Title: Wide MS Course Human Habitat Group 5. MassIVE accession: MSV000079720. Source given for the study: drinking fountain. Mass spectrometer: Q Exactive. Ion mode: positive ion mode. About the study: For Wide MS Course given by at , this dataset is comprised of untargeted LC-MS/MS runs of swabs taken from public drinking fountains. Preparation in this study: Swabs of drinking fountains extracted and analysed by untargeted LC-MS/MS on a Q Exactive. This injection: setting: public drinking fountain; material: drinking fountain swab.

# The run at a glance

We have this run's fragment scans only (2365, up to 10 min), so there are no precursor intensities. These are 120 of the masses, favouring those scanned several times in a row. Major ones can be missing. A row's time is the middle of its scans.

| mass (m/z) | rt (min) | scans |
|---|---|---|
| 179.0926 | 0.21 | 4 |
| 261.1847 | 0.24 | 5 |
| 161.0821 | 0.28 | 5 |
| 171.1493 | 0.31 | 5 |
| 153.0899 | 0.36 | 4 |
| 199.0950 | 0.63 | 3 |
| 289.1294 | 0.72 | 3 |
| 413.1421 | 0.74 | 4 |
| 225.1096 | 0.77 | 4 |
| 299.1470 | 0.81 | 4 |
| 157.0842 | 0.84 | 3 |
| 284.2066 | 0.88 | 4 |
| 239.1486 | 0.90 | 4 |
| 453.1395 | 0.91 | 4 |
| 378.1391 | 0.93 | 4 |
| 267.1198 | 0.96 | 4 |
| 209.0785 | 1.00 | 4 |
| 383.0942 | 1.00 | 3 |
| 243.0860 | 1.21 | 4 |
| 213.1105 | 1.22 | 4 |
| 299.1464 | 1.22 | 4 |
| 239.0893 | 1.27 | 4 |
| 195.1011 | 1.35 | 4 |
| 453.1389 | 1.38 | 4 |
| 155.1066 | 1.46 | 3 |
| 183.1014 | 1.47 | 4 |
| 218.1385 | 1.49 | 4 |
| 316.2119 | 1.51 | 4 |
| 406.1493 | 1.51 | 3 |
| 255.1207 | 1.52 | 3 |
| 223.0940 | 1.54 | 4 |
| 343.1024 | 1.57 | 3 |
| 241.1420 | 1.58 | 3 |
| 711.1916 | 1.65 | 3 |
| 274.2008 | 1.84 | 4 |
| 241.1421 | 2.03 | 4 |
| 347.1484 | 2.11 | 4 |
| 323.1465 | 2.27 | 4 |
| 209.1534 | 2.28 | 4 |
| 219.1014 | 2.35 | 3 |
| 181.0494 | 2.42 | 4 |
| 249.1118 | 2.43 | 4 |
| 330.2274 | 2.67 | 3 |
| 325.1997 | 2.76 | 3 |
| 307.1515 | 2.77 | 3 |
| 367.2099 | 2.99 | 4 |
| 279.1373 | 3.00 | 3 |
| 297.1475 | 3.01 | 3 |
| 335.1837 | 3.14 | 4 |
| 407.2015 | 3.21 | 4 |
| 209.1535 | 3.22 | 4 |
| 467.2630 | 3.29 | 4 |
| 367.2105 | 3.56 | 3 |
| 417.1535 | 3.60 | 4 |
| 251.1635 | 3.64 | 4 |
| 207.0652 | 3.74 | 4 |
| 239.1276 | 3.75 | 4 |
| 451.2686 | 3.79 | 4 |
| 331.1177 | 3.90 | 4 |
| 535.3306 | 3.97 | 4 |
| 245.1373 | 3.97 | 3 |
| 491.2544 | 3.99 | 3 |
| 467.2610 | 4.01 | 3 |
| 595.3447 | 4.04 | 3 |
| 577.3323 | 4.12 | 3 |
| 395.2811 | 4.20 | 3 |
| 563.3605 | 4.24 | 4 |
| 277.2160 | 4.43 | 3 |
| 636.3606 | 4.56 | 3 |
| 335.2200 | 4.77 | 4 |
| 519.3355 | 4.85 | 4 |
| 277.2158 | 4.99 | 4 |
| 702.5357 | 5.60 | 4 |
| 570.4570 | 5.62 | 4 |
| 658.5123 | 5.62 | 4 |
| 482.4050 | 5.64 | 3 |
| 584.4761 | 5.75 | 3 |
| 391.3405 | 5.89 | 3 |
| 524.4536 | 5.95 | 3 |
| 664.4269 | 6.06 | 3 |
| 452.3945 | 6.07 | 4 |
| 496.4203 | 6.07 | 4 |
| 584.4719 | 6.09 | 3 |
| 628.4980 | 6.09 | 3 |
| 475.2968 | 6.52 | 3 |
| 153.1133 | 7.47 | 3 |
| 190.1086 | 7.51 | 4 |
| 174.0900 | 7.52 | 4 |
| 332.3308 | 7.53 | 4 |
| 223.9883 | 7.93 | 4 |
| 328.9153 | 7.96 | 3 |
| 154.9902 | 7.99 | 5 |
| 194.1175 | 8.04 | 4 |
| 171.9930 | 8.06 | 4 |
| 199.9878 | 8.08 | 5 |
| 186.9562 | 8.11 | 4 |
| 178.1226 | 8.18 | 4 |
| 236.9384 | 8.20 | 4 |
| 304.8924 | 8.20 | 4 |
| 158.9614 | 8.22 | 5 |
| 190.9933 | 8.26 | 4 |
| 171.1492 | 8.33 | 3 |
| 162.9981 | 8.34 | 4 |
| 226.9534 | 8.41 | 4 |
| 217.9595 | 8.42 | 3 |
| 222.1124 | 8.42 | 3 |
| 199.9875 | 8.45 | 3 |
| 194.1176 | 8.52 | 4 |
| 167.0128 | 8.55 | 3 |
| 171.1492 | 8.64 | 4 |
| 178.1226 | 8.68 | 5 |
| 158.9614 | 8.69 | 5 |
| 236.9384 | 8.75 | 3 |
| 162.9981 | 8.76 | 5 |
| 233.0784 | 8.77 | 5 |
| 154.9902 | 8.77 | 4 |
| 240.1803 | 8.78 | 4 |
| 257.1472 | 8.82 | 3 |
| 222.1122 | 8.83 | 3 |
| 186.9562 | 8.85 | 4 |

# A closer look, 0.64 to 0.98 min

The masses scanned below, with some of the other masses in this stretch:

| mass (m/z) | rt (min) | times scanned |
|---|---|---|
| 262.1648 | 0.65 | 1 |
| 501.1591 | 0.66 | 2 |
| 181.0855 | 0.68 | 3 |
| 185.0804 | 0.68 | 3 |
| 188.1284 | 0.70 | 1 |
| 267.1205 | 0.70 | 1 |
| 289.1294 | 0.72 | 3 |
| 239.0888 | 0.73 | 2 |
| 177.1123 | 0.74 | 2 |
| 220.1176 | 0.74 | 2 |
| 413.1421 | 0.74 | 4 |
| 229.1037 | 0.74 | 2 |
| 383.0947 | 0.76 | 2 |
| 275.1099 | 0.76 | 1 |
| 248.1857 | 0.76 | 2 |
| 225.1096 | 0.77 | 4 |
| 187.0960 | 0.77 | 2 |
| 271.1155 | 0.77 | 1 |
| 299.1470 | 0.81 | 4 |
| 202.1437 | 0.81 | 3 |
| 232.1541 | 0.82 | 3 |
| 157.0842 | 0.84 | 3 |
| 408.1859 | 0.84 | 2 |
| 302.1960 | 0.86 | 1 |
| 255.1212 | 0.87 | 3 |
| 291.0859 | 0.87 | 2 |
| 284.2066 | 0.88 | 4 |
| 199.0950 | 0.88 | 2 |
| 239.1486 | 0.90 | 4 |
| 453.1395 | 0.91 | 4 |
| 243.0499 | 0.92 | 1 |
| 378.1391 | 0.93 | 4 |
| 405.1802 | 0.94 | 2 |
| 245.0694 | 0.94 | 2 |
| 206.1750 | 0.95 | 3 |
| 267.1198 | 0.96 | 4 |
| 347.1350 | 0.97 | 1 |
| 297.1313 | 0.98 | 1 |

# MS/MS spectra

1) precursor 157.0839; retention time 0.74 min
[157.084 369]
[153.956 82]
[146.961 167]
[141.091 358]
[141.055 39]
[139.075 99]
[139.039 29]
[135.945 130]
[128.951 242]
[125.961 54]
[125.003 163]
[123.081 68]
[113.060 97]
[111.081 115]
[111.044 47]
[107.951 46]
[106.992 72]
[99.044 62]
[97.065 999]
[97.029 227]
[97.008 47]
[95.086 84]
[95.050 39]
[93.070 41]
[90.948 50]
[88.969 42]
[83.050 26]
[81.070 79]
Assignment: Ion formula probably C6H14NaO3+. This spectrum alone may not be enough to confirm it.

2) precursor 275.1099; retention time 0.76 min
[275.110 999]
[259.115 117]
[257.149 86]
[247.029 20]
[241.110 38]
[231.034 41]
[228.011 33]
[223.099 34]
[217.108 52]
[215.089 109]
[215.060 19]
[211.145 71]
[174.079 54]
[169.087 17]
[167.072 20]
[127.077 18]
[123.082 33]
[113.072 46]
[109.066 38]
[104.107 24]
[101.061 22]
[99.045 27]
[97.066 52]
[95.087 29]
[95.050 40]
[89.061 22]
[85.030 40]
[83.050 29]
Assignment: Ion formula probably C10H20NaO7+. A better scan would help confirm this.

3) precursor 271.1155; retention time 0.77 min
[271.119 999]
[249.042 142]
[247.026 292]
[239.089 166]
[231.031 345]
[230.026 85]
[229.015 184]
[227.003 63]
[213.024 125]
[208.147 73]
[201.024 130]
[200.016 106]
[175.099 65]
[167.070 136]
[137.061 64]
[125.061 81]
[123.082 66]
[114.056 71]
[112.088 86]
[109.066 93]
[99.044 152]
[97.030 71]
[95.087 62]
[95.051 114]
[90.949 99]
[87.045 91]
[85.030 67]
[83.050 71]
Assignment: Mass differences fit CH4O to 239.089. Small ions: 99.044 C5H7O2+. Formula: undetermined. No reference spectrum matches.

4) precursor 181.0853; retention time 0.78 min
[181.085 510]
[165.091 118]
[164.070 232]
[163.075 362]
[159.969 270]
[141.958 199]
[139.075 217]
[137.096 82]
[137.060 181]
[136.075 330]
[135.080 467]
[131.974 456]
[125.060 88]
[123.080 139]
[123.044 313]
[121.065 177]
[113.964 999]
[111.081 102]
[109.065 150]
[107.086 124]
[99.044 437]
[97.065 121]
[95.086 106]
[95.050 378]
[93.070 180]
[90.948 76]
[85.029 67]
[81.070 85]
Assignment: Ion formula probably C10H13O3+.
Peaks: 81.070 C6H9+ (C4H4O3 lost) | 85.029 C4H5O2+ (C6H8O lost) | 93.070 C7H9+ (C3H4O3 lost) | 95.050 C6H7O+ (C4H6O2 lost) | 95.086 C7H11+ (C3H2O3 lost) | 97.065 C6H9O+ (C4H4O2 lost) | 99.044 C5H7O2+ (C5H6O lost) | 107.086 C8H11+ (C2H2O3 lost) | 109.065 C7H9O+ (C3H4O2 lost) | 111.081 C7H11O+ (C3H2O2 lost) | 121.065 C8H9O+ (C2H4O2 lost) | 123.044 C7H7O2+ (C3H6O lost) | 125.060 C7H9O2+ (C3H4O lost) | 137.060 C8H9O2+ (C2H4O lost) | 137.096 C9H13O+ (CO2 lost) | 139.075 C8H11O2+ (C2H2O lost) | 163.075 C10H11O2+ (H2O lost) | 181.085 precursor

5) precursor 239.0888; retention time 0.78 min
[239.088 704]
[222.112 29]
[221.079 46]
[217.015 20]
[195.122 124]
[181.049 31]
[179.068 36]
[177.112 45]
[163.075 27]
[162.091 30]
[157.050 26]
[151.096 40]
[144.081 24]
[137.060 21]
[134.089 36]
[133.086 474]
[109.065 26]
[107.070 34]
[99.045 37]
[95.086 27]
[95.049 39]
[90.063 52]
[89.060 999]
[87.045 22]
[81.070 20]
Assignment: Ion C10H16NaO5+, likely [M+Na]+ of C10H16O5; structure open. A better scan would help confirm this.
Peaks: 89.060 C4H9O2+ (C6H7NaO3 lost) | 133.086 C6H13O3+ (C4H3NaO2 lost) | 221.079 C10H14NaO4+ (H2O lost) | 239.088 precursor

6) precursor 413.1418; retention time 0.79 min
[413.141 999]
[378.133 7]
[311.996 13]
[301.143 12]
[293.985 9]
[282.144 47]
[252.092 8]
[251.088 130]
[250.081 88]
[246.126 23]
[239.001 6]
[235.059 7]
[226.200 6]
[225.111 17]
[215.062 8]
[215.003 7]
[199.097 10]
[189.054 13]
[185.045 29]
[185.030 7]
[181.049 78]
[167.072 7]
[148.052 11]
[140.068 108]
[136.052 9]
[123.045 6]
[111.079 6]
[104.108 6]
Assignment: Ion C17H26NaO10+, likely [M+Na]+ of C17H26O10; structure open.

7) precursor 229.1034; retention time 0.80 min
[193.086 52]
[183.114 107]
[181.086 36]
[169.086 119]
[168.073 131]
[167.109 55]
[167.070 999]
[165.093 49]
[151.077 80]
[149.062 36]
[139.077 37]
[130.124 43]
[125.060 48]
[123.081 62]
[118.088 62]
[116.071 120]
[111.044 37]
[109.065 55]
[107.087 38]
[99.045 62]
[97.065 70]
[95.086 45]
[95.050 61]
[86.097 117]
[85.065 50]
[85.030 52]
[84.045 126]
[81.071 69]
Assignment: Formula: undetermined. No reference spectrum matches.

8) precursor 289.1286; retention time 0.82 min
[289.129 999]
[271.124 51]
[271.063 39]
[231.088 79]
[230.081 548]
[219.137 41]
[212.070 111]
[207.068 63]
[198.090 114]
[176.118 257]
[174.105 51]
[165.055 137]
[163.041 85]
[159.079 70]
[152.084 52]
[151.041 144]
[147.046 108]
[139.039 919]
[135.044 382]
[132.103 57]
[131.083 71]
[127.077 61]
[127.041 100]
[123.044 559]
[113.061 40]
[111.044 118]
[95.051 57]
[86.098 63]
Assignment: Ion C14H17N4O3+, likely [M+H]+ of C14H16N4O3; structure open.
Peaks: 111.044 C6H7O2+ (C8H10N4O lost) | 123.044 C7H7O2+ (C7H10N4O lost) | 135.044 C8H7O2+ (C6H10N4O lost) | 139.039 C7H7O3+ (C7H10N4 lost) | 165.055 C9H9O3+ (C5H8N4 lost) | 176.118 C10H14N3+ (C4H3NO3 lost) | 198.090 C11H10N4+• | 212.070 C13H10NO2+ (CH7N3O lost) | 230.081 C13H12NO3+ (CH5N3 lost) | 231.088 C11H11N4O2+ (C3H6O lost) | 289.129 precursor

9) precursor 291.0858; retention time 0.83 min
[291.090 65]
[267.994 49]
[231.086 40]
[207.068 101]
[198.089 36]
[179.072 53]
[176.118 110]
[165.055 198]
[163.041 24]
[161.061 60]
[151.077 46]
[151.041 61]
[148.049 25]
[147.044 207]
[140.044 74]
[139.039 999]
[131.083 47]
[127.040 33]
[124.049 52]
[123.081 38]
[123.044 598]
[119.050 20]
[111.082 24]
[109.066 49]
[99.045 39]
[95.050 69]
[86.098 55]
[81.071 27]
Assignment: Tentatively epicatechin, Oc1cc(O)c2c(c1)OC(c1ccc(O)c(O)c1)C(O)C2 (C15H14O6, [M+H]+). Class: Flavonoids.
Peaks: 123.044 C7H7O2+ (C8H8O4 lost) | 139.039 C7H7O3+ (C8H8O3 lost) | 147.044 C9H7O2+ (C6H8O4 lost) | 165.055 C9H9O3+ (C6H6O3 lost)
Possible structures for C15H14O6 [M+H]+ (probability): epicatechin, Oc1cc(O)c2c(c1)OC(c1ccc(O)c(O)c1)C(O)C2 66% | Oc1cc(O)c(CC2OC2c2ccc(O)c(O)c2)c(O)c1 3% | something else 31%

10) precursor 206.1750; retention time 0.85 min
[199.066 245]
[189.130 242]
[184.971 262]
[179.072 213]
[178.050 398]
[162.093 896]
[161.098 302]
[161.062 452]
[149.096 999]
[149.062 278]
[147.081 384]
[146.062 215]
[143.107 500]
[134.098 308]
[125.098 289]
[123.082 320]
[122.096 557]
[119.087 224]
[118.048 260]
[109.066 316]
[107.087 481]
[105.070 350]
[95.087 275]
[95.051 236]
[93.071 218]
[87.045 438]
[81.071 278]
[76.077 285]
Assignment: Ion formula probably C10H24NO3+. Some main peaks are unassigned, so the spectrum may be mixed.

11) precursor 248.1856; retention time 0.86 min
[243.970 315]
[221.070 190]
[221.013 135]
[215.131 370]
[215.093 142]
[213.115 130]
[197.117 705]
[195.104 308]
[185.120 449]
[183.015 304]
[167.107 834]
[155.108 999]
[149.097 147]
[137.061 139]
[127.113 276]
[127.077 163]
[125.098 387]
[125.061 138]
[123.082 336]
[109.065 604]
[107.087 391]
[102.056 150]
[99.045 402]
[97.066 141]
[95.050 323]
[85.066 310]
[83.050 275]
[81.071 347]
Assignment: Ion C12H26NO4+, likely [M+NH4]+ of C12H22O4; structure open. Some main peaks are unassigned, so the spectrum may be mixed.

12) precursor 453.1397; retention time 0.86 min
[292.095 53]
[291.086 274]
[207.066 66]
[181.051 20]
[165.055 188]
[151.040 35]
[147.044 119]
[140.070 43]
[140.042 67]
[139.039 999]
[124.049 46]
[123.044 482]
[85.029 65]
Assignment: Tentatively Catechin 7-O-glucopyranoside, OCC1OC(Oc2cc(O)c3c(c2)OC(c2ccc(O)c(O)c2)C(O)C3)C(O)C(O)C1O or a related isomer (C21H24O11, [M+H]+).
Peaks: 85.029 C4H5O2+ | 123.044 C7H7O2+ | 139.039 C7H7O3+ | 147.044 C9H7O2+ | 165.055 C9H9O3+ | 207.066 C11H11O4+ | 291.086 C15H15O6+ (C6H10O5 lost)

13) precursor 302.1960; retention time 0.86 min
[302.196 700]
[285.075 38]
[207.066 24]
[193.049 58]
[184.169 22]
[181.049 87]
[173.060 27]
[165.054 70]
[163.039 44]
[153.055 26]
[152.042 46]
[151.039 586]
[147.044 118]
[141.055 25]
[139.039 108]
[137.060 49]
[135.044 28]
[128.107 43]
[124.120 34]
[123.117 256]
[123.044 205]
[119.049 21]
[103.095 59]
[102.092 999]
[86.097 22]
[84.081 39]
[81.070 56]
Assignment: [M+H]+ of C15H27NO5, probably CC1(C)CC(OC(=O)CCC(=O)O)CC(C)(C)N1CCO.
Peaks: 81.070 C6H9+ | 102.092 C5H12NO+ | 123.044 C7H7O2+ | 123.117 C9H15+ (C6H13NO5 lost) | 128.107 C7H14NO+ (C8H14O4 lost) | 137.060 C8H9O2+ | 139.039 C7H7O3+ | 147.044 C9H7O2+ | 151.039 C8H7O3+ | 163.039 C9H7O3+ | 165.054 C9H9O3+ | 302.196 precursor
Possible structures for C15H27NO5 [M+H]+ (probability): CC1(C)CC(OC(=O)CCC(=O)O)CC(C)(C)N1CCO 70% | something else 30%

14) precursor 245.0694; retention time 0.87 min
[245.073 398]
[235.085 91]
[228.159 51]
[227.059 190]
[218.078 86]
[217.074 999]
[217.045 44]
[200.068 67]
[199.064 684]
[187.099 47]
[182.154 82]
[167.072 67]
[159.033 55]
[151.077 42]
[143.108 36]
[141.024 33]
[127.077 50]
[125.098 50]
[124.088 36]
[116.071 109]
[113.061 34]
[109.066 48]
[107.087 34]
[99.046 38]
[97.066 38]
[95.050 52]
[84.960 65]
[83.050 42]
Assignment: Reads as metal adduct ion. A better scan would help confirm this.

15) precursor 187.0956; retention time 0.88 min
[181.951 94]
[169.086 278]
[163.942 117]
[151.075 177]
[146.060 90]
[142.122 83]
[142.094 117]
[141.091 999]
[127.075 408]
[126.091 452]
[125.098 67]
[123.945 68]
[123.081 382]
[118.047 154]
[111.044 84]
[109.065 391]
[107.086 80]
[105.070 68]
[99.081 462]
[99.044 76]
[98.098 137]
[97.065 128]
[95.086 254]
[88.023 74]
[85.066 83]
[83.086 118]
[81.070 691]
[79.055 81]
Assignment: Ion formula probably C9H15O4+. A better scan would help confirm this.
Peaks: 79.055 C6H7+ (C3H8O4 lost) | 81.070 C6H9+ (C3H6O4 lost) | 83.086 C6H11+ (C3H4O4 lost) | 95.086 C7H11+ (C2H4O4 lost) | 97.065 C6H9O+ (C3H6O3 lost) | 99.044 C5H7O2+ (C4H8O2 lost) | 99.081 C6H11O+ (C3H4O3 lost) | 105.070 C8H9+ | 107.086 C8H11+ (CH4O4 lost) | 109.065 C7H9O+ (C2H6O3 lost) | 111.044 C6H7O2+ (C3H8O2 lost) | 127.075 C7H11O2+ (C2H4O2 lost) | 141.091 C8H13O2+ (CH2O2 lost) | 151.075 C9H11O2+ (2 H2O lost) | 169.086 C9H13O3+ (H2O lost)

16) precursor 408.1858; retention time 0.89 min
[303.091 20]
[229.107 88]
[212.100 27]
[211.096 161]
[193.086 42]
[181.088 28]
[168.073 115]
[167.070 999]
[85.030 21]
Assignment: Tentatively COc1cc(CC(O)CO)cc(OC)c1OC1OC(CO)C(O)C(O)C1O or a related isomer (C17H26O10, [M+NH4]+).
Peaks: 167.070 C9H11O3+ | 193.086 C11H13O3+ | 211.096 C11H15O4+ (C6H15NO6 lost) | 229.107 C11H17O5+ (C6H13NO5 lost)

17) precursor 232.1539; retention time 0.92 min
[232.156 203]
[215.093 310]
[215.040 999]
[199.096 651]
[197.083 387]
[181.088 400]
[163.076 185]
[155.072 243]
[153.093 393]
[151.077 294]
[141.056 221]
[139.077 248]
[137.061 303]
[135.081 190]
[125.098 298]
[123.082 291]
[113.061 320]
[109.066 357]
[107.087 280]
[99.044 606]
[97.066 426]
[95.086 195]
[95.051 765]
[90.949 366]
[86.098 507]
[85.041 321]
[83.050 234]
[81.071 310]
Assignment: Ion C11H22NO4+, likely [M+NH4]+ of C11H18O4; structure open. Some main peaks are unassigned, so the spectrum may be mixed.

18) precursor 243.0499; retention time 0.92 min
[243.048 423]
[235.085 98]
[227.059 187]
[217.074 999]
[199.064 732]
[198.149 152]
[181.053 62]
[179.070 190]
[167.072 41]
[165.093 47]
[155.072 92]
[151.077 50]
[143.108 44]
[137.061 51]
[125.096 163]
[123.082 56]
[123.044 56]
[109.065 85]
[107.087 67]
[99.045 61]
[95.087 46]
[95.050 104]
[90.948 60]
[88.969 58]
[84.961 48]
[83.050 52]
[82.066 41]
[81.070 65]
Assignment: Small ions: 123.044 C7H7O2+, 109.065 C7H9O+, 95.050 C6H7O+, 81.070 C6H9+. Formula: undetermined. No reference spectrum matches.

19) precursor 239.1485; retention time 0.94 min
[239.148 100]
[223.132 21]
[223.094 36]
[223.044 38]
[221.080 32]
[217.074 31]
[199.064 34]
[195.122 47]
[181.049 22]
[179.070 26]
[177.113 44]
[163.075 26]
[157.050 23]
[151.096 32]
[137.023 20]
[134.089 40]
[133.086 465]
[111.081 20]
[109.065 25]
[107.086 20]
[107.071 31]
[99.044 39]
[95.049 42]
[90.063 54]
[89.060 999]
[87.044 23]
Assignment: [M+H]+ of C10H22O6, probably pentaethylene glycol, OCCOCCOCCOCCOCCO.
Peaks: 89.060 C4H9O2+ (piece *CCOCCO) | 95.049 C6H7O+ | 133.086 C6H13O3+ (piece *CCOCCOCCO) | 177.113 C8H17O4+ (piece *CCOCCOCCOCCO) | 195.122 C8H19O5+ (C2H4O lost) | 239.148 precursor
Possible structures for C10H22O6 [M+H]+ (probability): pentaethylene glycol, OCCOCCOCCOCCOCCO 77% | something else 23%

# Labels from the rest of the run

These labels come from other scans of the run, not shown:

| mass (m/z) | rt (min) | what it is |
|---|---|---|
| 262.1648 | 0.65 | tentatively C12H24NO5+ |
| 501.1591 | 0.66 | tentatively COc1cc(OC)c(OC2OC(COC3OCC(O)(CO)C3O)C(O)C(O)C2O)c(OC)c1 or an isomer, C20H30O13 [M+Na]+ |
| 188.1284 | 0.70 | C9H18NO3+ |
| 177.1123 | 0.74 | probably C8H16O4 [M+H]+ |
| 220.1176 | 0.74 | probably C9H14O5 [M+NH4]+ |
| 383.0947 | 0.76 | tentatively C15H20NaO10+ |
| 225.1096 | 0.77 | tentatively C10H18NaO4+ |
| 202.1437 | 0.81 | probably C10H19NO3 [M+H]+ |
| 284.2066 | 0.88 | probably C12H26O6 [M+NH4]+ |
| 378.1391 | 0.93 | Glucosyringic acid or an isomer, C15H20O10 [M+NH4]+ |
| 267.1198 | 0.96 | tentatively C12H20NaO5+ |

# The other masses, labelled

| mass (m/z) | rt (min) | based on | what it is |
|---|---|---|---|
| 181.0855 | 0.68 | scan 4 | tentatively C10H13O3+ |
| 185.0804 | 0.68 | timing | probably [M+H-H2O]+ of the molecule that gives 220.1176 (C9H14O5) |
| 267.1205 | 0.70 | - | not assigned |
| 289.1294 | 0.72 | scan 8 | probably C14H16N4O3 [M+H]+ |
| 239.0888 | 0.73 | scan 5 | probably C10H16O5 [M+Na]+ |
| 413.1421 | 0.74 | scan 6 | probably C17H26O10 [M+Na]+ |
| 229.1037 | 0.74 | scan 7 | not assigned |
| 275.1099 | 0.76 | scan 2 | tentatively C10H20NaO7+ |
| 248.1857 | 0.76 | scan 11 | probably C12H22O4 [M+NH4]+ (the spectrum may be mixed) |
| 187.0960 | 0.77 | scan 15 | tentatively C9H15O4+ |
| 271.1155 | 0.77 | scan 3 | not assigned |
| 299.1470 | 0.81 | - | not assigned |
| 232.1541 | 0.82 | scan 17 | probably C11H18O4 [M+NH4]+ (the spectrum may be mixed) |
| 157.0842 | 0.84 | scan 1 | tentatively C6H14NaO3+ |
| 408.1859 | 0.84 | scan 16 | tentatively COc1cc(CC(O)CO)cc(OC)c1OC1OC(CO)C(O)C(O)C1O or an isomer, C17H26O10 [M+NH4]+ |
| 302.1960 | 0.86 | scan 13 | likely CC1(C)CC(OC(=O)CCC(=O)O)CC(C)(C)N1CCO, C15H27NO5 [M+H]+, usually a lab contaminant |
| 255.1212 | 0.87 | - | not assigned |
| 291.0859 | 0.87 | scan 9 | tentatively epicatechin, C15H14O6 [M+H]+ |
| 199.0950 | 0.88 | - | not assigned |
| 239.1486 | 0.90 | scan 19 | likely pentaethylene glycol, C10H22O6 [M+H]+, usually a lab contaminant |
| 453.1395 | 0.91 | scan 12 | tentatively Catechin 7-O-glucopyranoside or an isomer, C21H24O11 [M+H]+ |
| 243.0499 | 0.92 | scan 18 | not assigned |
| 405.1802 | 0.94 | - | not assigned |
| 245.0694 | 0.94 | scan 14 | probably a metal adduct ion |
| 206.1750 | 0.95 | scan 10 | tentatively C10H24NO3+ (the spectrum may be mixed) |
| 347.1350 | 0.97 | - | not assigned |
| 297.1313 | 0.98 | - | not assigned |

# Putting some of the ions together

- At 0.74 min, 2 masses probably come from one molecule, C9H14O5: 220.1176 [M+NH4]+ and 185.0804 [M+H-H2O]+.